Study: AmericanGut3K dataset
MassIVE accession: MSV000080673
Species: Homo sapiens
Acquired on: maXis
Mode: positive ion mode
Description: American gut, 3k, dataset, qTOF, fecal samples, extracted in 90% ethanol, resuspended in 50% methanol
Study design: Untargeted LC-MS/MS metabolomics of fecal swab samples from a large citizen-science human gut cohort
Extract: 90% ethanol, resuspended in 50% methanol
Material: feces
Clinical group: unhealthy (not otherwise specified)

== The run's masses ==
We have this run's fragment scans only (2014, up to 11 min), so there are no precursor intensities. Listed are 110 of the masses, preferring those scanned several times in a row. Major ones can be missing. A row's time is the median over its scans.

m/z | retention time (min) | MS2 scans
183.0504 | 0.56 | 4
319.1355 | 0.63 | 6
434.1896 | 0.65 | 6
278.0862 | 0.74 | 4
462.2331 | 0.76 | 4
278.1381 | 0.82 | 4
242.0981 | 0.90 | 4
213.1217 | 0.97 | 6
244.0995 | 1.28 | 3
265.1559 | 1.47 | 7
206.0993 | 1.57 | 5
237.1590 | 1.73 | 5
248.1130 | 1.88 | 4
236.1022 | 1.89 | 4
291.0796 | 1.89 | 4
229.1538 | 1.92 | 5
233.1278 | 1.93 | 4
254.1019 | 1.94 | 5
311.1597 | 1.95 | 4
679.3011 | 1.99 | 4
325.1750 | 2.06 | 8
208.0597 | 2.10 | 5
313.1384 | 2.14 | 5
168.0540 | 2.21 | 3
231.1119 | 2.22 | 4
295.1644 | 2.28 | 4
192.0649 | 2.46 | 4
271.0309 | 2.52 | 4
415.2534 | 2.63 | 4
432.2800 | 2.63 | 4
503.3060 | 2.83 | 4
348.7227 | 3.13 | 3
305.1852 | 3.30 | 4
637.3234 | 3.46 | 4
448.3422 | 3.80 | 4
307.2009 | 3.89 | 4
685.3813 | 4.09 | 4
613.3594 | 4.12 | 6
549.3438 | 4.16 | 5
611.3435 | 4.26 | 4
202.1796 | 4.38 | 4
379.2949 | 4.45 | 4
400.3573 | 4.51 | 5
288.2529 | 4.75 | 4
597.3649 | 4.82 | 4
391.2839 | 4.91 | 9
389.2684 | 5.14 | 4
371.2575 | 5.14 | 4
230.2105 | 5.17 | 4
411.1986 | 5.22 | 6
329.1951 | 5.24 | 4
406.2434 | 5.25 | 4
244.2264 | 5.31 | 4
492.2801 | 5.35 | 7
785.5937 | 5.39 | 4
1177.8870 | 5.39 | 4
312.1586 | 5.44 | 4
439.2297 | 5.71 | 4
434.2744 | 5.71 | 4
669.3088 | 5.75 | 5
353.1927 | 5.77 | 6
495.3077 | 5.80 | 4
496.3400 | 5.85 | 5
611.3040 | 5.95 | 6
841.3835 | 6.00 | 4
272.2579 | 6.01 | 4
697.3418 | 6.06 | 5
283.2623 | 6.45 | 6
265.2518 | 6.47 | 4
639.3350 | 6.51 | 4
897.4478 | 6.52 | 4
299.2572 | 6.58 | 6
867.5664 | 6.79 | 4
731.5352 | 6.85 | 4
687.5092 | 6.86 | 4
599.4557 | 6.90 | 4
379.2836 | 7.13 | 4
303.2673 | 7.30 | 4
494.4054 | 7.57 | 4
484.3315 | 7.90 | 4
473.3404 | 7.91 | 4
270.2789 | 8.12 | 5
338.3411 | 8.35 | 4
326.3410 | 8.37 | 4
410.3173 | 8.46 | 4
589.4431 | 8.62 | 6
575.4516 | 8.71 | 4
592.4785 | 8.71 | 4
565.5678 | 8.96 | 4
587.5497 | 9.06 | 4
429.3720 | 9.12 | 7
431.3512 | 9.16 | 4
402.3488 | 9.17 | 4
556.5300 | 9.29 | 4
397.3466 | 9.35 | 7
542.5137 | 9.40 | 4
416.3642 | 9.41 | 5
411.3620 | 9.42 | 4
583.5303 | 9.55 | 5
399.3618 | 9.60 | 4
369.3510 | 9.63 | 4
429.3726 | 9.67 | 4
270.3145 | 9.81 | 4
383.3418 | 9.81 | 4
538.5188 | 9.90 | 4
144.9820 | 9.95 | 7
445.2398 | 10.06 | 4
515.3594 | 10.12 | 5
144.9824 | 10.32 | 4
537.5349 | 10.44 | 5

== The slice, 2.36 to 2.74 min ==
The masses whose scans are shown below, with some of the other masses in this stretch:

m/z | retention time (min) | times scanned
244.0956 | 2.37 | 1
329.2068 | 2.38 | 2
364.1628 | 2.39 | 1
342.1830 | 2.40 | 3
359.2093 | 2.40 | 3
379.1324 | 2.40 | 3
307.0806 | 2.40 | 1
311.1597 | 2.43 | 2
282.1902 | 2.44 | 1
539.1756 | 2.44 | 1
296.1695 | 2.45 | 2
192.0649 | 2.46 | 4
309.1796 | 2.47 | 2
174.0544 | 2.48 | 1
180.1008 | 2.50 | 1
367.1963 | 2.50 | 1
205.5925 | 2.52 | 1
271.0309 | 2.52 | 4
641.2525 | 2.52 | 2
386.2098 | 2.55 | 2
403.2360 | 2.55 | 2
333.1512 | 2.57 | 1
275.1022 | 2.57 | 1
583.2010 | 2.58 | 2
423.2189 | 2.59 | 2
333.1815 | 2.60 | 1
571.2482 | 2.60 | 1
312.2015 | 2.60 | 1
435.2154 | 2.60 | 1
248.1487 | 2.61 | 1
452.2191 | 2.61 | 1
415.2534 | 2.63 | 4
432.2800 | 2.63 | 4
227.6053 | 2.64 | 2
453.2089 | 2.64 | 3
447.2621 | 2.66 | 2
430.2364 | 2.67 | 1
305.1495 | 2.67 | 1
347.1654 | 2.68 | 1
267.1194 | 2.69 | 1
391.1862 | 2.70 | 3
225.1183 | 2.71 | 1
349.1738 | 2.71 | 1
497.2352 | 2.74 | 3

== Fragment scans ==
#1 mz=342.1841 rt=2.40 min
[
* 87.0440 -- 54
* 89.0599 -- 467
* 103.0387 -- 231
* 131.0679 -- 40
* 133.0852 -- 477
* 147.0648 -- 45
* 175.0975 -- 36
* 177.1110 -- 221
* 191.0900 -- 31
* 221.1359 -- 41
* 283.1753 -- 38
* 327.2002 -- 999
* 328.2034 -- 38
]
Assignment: Probably not a sample metabolite as such: magnesium adduct ion, MgC18H28N3S+. (p = 0.64)

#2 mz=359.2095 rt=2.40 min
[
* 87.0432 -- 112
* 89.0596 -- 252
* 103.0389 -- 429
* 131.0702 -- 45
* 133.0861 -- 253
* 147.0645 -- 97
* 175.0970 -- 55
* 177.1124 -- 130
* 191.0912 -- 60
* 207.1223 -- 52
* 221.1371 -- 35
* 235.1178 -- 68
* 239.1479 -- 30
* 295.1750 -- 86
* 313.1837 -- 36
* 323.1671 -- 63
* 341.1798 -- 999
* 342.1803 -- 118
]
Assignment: Probably not a sample metabolite as such: magnesium adduct ion, MgC17H35O4S+. (p = 0.81)

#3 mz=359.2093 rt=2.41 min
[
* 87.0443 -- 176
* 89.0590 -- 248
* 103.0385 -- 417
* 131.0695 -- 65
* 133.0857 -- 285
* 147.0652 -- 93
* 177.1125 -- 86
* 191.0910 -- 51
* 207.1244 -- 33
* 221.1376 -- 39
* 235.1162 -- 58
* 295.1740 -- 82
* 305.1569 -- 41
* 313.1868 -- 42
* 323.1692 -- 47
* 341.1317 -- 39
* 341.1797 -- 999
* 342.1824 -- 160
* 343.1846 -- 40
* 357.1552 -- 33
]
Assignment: Probably not a sample metabolite as such: magnesium adduct ion, MgC17H35O4S+. (p = 0.81)

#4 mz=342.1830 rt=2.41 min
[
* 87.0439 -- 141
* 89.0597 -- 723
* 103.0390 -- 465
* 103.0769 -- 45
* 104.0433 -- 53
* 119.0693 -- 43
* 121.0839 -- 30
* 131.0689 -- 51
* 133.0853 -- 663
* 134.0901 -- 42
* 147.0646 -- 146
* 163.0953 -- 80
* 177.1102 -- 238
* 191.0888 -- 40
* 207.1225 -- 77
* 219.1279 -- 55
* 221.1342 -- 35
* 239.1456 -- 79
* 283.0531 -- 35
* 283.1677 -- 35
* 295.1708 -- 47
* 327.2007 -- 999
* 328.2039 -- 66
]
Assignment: Probably not a sample metabolite as such: magnesium adduct ion, MgC18H28N3S+. (p = 0.64)

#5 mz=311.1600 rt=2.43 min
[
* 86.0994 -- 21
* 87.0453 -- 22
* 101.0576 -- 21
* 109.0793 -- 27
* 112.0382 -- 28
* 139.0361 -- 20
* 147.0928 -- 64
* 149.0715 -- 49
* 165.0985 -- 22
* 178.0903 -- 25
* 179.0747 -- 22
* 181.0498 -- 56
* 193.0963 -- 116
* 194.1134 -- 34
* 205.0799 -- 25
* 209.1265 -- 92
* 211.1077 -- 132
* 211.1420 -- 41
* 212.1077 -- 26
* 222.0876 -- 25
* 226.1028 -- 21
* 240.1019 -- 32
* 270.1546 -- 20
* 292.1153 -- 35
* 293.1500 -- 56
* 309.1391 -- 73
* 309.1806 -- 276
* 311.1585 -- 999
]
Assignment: Ion formula probably C15H23N2O5+. The call may need more than this one scan. (p = 0.64).
Peaks: 112.0382: C5H6NO2+; 149.0715: C8H9N2O+; 181.0498: C9H9O4+; 193.0963: C10H13N2O2+; 205.0799: C7H13N2O5+; 209.1265: C11H17N2O2+; 211.1077: C10H15N2O3+; 211.1420: C11H19N2O2+; 212.1077: C14H14NO+; 240.1019: C15H14NO2+; 293.1500: C15H21N2O4+; 311.1585: C15H23N2O5+ precursor

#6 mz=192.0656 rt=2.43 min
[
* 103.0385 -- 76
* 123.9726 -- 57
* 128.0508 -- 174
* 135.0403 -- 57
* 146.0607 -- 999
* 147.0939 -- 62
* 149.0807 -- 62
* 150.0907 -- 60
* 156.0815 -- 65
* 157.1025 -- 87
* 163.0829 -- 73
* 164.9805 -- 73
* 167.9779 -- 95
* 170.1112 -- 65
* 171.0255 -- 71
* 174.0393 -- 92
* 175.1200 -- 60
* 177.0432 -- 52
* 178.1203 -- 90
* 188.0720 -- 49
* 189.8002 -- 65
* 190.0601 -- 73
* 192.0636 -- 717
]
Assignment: Ion formula probably C10H10NO3+. (p = 0.61).
Peaks: 103.0385: C4H7O3+; 146.0607: C9H8NO+; 192.0636: C10H10NO3+ precursor

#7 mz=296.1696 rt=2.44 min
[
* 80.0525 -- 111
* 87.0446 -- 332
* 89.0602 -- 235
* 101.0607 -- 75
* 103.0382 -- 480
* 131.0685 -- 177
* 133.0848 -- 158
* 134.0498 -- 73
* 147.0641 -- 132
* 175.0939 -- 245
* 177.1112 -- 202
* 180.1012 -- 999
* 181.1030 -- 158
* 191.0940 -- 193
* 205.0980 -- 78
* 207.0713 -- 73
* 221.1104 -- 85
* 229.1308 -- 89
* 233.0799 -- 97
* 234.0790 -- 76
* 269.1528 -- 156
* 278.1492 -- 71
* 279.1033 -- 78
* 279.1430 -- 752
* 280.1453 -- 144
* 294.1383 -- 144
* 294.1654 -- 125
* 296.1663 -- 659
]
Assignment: Neutral losses: NH3 to 279.1430. Ranked ion formulas (unconfirmed): C12H26NO7+ 0.77. Top candidate: [M+NH4]+ of C12H22O7. Under C12H26NO7+: assigned product ions: 279.1430 C12H23O7+, 180.1012 C10H14NO2+, 177.1112 C8H17O4+, 147.0641 C6H11O4+, 133.0848 C6H13O3+, 131.0685 C6H11O3+, 103.0382 C4H7O3+, 89.0602 C4H9O2+, 87.0446 C4H7O2+.

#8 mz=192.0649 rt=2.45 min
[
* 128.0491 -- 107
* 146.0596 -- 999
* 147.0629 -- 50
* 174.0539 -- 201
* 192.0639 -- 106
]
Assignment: [M+H]+ of C10H9NO3, probably (2-oxo-2,3-dihydro-1H-indol-3-yl)acetic acid, O=C(O)CC1C(O)=Nc2ccccc21. (p = 0.78). Class: Indoles and derivatives.
Candidates for C10H9NO3 [M+H]+, with the chance of each: (2-oxo-2,3-dihydro-1H-indol-3-yl)acetic acid, O=C(O)CC1C(O)=Nc2ccccc21, p=0.78; 4-hydroxy-1,2-dihydroquinoline-2-carboxylic acid, O=C(O)C1C=C(O)c2ccccc2N1, p=0.03; none of these, p=0.19
Peaks: 128.0491: C9H6N+; 146.0596: C9H8NO+; 174.0539: C10H8NO2+; 192.0639: C10H10NO3+ precursor

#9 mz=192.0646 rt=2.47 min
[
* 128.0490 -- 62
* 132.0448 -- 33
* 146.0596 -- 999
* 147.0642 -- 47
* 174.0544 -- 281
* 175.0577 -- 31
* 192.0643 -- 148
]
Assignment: [M+H]+ of C10H9NO3, probably (2-oxo-2,3-dihydro-1H-indol-3-yl)acetic acid, O=C(O)CC1C(O)=Nc2ccccc21. (p = 0.78). Class: Indoles and derivatives.
Candidates for C10H9NO3 [M+H]+, with the chance of each: (2-oxo-2,3-dihydro-1H-indol-3-yl)acetic acid, O=C(O)CC1C(O)=Nc2ccccc21, p=0.78; 4-hydroxy-1,2-dihydroquinoline-2-carboxylic acid, O=C(O)C1C=C(O)c2ccccc2N1, p=0.03; none of these, p=0.19
Peaks: 128.0490: C9H6N+; 146.0596: C9H8NO+; 174.0544: C10H8NO2+; 192.0643: C10H10NO3+ precursor

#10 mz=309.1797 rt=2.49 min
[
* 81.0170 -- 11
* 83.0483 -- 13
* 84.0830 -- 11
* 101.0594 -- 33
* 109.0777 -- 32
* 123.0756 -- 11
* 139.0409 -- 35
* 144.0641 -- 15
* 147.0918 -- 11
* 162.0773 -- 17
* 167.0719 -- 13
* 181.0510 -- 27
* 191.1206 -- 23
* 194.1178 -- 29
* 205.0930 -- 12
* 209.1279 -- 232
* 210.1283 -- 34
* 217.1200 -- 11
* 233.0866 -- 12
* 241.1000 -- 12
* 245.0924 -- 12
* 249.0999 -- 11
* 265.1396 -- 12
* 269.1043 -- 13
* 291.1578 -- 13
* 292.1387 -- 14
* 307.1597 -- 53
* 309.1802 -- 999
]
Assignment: C16H25N2O4+; most likely C16H24N2O4 as [M+H]+. No structure assigned. This scan alone may not settle the call. (p = 0.76).
Peaks: 83.0483: C5H7O+; 101.0594: C5H9O2+; 123.0756: C3H11N2O3+; 144.0641: C6H10NO3+; 147.0918: C9H11N2+; 194.1178: C11H16NO2+; 209.1279: C11H17N2O2+; 217.1200: C14H17O2+; 309.1802: C16H25N2O4+ precursor

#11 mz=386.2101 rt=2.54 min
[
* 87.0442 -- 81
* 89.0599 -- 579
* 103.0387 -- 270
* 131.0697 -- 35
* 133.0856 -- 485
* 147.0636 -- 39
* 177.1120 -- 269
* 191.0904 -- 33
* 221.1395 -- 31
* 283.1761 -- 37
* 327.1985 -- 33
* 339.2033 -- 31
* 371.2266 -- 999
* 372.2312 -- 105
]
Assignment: Probably not a sample metabolite as such: magnesium adduct ion, MgC13H34N2O9+. This scan alone may not settle the call. (p = 0.73)

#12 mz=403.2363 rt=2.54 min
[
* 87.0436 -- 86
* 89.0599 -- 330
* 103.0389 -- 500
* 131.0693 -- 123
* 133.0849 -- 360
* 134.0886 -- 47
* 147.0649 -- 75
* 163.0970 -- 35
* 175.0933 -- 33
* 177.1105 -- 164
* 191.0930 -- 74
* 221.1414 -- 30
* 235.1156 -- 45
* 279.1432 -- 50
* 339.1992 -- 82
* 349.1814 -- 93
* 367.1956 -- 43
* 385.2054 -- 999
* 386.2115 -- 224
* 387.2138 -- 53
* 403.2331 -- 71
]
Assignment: Probably not a sample metabolite as such: magnesium adduct ion, MgC14H36N4O6Na+. (p = 0.73)

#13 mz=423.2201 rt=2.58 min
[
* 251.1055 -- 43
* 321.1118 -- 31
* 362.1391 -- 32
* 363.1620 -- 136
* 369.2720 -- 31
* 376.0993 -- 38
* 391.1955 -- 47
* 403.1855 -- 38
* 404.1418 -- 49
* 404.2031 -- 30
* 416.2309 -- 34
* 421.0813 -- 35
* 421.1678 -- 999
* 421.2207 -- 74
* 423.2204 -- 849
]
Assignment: Ion formula probably C26H32ClN2O+. This scan alone may not settle the call.

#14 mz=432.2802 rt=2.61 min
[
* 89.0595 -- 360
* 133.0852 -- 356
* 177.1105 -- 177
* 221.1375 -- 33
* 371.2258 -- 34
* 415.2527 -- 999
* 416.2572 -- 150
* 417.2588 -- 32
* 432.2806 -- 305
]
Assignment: [M+NH4]+ of C18H38O10, probably Nonaethylene glycol, OCCOCCOCCOCCOCCOCCOCCOCCOCCO. (p = 0.87). Class: Organooxygen compounds.
Candidates for C18H38O10 [M+NH4]+, with the chance of each: Nonaethylene glycol, OCCOCCOCCOCCOCCOCCOCCOCCOCCO, p=0.87; none of these, p=0.13
Peaks: 89.0595: C4H9O2+ (*CCOCCO); 133.0852: C6H13O3+ (*CCOCCOCCO); 177.1105: C8H17O4+ (*CCOCCOCCOCCO); 415.2527: C18H39O10+; 432.2806: C18H42NO10+ precursor

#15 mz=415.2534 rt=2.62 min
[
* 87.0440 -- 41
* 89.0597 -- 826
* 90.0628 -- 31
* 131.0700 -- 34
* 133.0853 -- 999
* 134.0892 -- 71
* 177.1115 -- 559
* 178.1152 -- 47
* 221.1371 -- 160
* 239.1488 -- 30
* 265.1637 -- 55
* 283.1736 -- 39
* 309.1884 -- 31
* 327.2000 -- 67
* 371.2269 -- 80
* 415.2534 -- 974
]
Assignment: Elutes with scan 14, and the two masses fit one molecule, C18H38O10, as [M+NH4]+ there and [M+H]+ here. Level 2: Nonaethylene glycol | C18H38O10 | [M+H]+ | OCCOCCOCCOCCOCCOCCOCCOCCOCCO. Compound class: Organic oxygen compounds / Organooxygen compounds.
Peaks: 87.0440: C4H7O2+; 89.0597: C4H9O2+ (*CCOCCO); 131.0700: C6H11O3+; 133.0853: C6H13O3+ (*CCOCCOCCO); 177.1115: C8H17O4+ (*CCOCCOCCOCCO); 221.1371: C10H21O5+ (*CCOCCOCCOCCOCCO); 239.1488: C10H23O6+ (*OCCOCCOCCOCCOCCO); 265.1637: C12H25O6+ (*CCOCCOCCOCCOCCOCCO); 283.1736: C12H27O7+ (*OCCOCCOCCOCCOCCOCCO); 309.1884: C14H29O7+ (*CCOCCOCCOCCOCCOCCOCCO); 327.2000: C14H31O8+ (*OCCOCCOCCOCCOCCOCCOCCO); 371.2269: C16H35O9+; 415.2534: C18H39O10+ precursor

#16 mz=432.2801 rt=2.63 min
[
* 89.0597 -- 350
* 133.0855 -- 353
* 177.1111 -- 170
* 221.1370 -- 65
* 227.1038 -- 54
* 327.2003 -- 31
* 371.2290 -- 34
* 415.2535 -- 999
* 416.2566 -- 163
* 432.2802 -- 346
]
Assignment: [M+NH4]+ of C18H38O10, probably Nonaethylene glycol, OCCOCCOCCOCCOCCOCCOCCOCCOCCO. (p = 0.87). Class: Organooxygen compounds.
Candidates for C18H38O10 [M+NH4]+, with the chance of each: Nonaethylene glycol, OCCOCCOCCOCCOCCOCCOCCOCCOCCO, p=0.87; none of these, p=0.13
Peaks: 89.0597: C4H9O2+ (*CCOCCO); 133.0855: C6H13O3+ (*CCOCCOCCO); 177.1111: C8H17O4+ (*CCOCCOCCOCCO); 221.1370: C10H21O5+ (*CCOCCOCCOCCOCCO); 415.2535: C18H39O10+; 432.2802: C18H42NO10+ precursor

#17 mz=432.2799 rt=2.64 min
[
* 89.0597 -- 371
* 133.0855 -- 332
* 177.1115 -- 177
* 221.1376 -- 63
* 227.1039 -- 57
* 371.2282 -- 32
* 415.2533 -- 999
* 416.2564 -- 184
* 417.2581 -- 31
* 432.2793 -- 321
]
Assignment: [M+NH4]+ of C18H38O10, probably Nonaethylene glycol, OCCOCCOCCOCCOCCOCCOCCOCCOCCO. (p = 0.87). Class: Organooxygen compounds.
Candidates for C18H38O10 [M+NH4]+, with the chance of each: Nonaethylene glycol, OCCOCCOCCOCCOCCOCCOCCOCCOCCO, p=0.87; none of these, p=0.13
Peaks: 89.0597: C4H9O2+ (*CCOCCO); 133.0855: C6H13O3+ (*CCOCCOCCO); 177.1115: C8H17O4+ (*CCOCCOCCOCCO); 221.1376: C10H21O5+ (*CCOCCOCCOCCOCCO); 415.2533: C18H39O10+; 432.2793: C18H42NO10+ precursor

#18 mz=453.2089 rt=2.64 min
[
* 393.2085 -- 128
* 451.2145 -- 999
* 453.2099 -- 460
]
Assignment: Elutes with scan 14, and together they fit one molecule, C18H38O10, as [M+NH4]+ there and [M+K]+ here. That would make the ion C18H38KO10+.

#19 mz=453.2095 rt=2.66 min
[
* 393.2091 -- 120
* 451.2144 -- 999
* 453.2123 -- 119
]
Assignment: Elutes with scan 14, and together they fit one molecule, C18H38O10, as [M+NH4]+ there and [M+K]+ here. That would make the ion C18H38KO10+.

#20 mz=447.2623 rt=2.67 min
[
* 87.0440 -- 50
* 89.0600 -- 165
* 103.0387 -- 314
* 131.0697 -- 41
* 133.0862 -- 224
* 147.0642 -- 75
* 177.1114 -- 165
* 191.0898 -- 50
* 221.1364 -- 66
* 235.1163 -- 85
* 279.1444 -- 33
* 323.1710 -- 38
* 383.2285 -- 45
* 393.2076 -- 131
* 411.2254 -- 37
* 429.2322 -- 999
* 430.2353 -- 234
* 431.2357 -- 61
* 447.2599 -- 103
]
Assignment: Fragments with one fitting formula: 103.0387 C4H7O3+, 89.0600 C4H9O2+, 87.0440 C4H7O2+.

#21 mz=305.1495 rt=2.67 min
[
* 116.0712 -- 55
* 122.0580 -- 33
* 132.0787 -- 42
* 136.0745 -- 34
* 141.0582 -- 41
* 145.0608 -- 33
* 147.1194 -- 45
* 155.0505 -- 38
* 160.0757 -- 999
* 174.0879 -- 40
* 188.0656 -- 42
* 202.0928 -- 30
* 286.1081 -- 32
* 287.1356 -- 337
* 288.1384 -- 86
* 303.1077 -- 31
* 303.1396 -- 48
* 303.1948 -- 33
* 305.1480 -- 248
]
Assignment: C16H21N2O4+; most likely C16H20N2O4 as [M+H]+. No structure assigned. (p = 0.94).
Peaks: 116.0712: C5H10NO2+; 160.0757: C10H10NO+; 305.1480: C16H21N2O4+ precursor

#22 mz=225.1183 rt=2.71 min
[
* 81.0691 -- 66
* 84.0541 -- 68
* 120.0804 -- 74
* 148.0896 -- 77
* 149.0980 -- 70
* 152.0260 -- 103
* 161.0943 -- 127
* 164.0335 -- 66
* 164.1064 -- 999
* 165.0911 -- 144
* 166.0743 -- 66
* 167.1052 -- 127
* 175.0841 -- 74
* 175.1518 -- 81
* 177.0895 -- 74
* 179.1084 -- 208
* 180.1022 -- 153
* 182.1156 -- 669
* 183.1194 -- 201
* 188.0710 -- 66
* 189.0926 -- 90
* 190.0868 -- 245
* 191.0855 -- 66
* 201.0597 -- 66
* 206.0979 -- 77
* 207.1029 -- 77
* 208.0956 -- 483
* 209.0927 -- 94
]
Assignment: Fragments with one fitting formula: 120.0804 C8H10N+.

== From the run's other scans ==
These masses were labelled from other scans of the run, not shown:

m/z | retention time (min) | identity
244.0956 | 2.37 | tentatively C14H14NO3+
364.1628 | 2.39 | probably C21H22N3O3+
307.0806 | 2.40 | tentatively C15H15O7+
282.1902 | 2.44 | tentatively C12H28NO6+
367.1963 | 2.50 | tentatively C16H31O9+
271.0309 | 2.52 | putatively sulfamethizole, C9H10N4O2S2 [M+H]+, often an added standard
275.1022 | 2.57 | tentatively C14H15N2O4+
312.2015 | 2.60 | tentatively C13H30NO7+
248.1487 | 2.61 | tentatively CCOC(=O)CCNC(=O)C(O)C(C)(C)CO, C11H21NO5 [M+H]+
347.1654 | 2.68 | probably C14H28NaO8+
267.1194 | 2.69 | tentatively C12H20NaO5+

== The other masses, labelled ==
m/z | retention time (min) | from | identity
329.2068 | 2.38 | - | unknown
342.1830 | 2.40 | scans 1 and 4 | probably a magnesium adduct ion, in a PEG-type series, so probably a contaminant
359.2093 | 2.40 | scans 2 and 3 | probably a magnesium adduct ion, in a PEG-type series, so probably a contaminant
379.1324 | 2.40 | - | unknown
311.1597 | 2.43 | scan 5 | tentatively C15H23N2O5+
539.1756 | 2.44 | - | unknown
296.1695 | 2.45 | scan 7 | unknown
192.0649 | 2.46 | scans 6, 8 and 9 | likely (2-oxo-2,3-dihydro-1H-indol-3-yl)acetic acid, C10H9NO3 [M+H]+
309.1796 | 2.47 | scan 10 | probably C16H24N2O4 [M+H]+
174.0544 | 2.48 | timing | probably [M+H-H2O]+ of the molecule that gives 192.0649 (likely (2-oxo-2,3-dihydro-1H-indol-3-yl)acetic acid)
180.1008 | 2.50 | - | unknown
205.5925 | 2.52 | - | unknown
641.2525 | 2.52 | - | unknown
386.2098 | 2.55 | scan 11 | probably a magnesium adduct ion, in a PEG-type series, so probably a contaminant
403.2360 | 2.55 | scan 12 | probably a magnesium adduct ion, in a PEG-type series, so probably a contaminant
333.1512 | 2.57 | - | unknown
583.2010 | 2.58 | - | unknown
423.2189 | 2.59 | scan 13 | tentatively C26H32ClN2O+
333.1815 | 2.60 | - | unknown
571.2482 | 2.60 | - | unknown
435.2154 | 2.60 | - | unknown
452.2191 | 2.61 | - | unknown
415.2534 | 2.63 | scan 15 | putatively Nonaethylene glycol, C18H38O10 [M+H]+, usually a lab contaminant
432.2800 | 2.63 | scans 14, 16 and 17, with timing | probably [M+NH4]+ of the molecule that gives 415.2534 (putatively Nonaethylene glycol), usually a lab contaminant
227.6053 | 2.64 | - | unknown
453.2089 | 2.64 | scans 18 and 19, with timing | probably [M+K]+ of the molecule that gives 415.2534 (putatively Nonaethylene glycol), usually a lab contaminant
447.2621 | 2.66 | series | likely an ethoxylated polymer, in a series with steps of C2H4O
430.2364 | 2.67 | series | likely an ethoxylated polymer, in a series with steps of C2H4O
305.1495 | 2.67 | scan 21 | probably C16H20N2O4 [M+H]+
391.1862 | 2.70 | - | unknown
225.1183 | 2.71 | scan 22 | unknown
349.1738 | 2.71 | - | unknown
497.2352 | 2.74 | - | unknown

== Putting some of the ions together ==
- At 2.46 min, 2 masses probably come from one molecule, likely (2-oxo-2,3-dihydro-1H-indol-3-yl)acetic acid (C10H9NO3): 192.0649 [M+H]+ and 174.0544 [M+H-H2O]+.
- At 2.63 min, 3 masses probably come from one molecule, putatively Nonaethylene glycol (C18H38O10), usually a lab contaminant: 415.2534 [M+H]+, 432.2800 [M+NH4]+ and 453.2089 [M+K]+.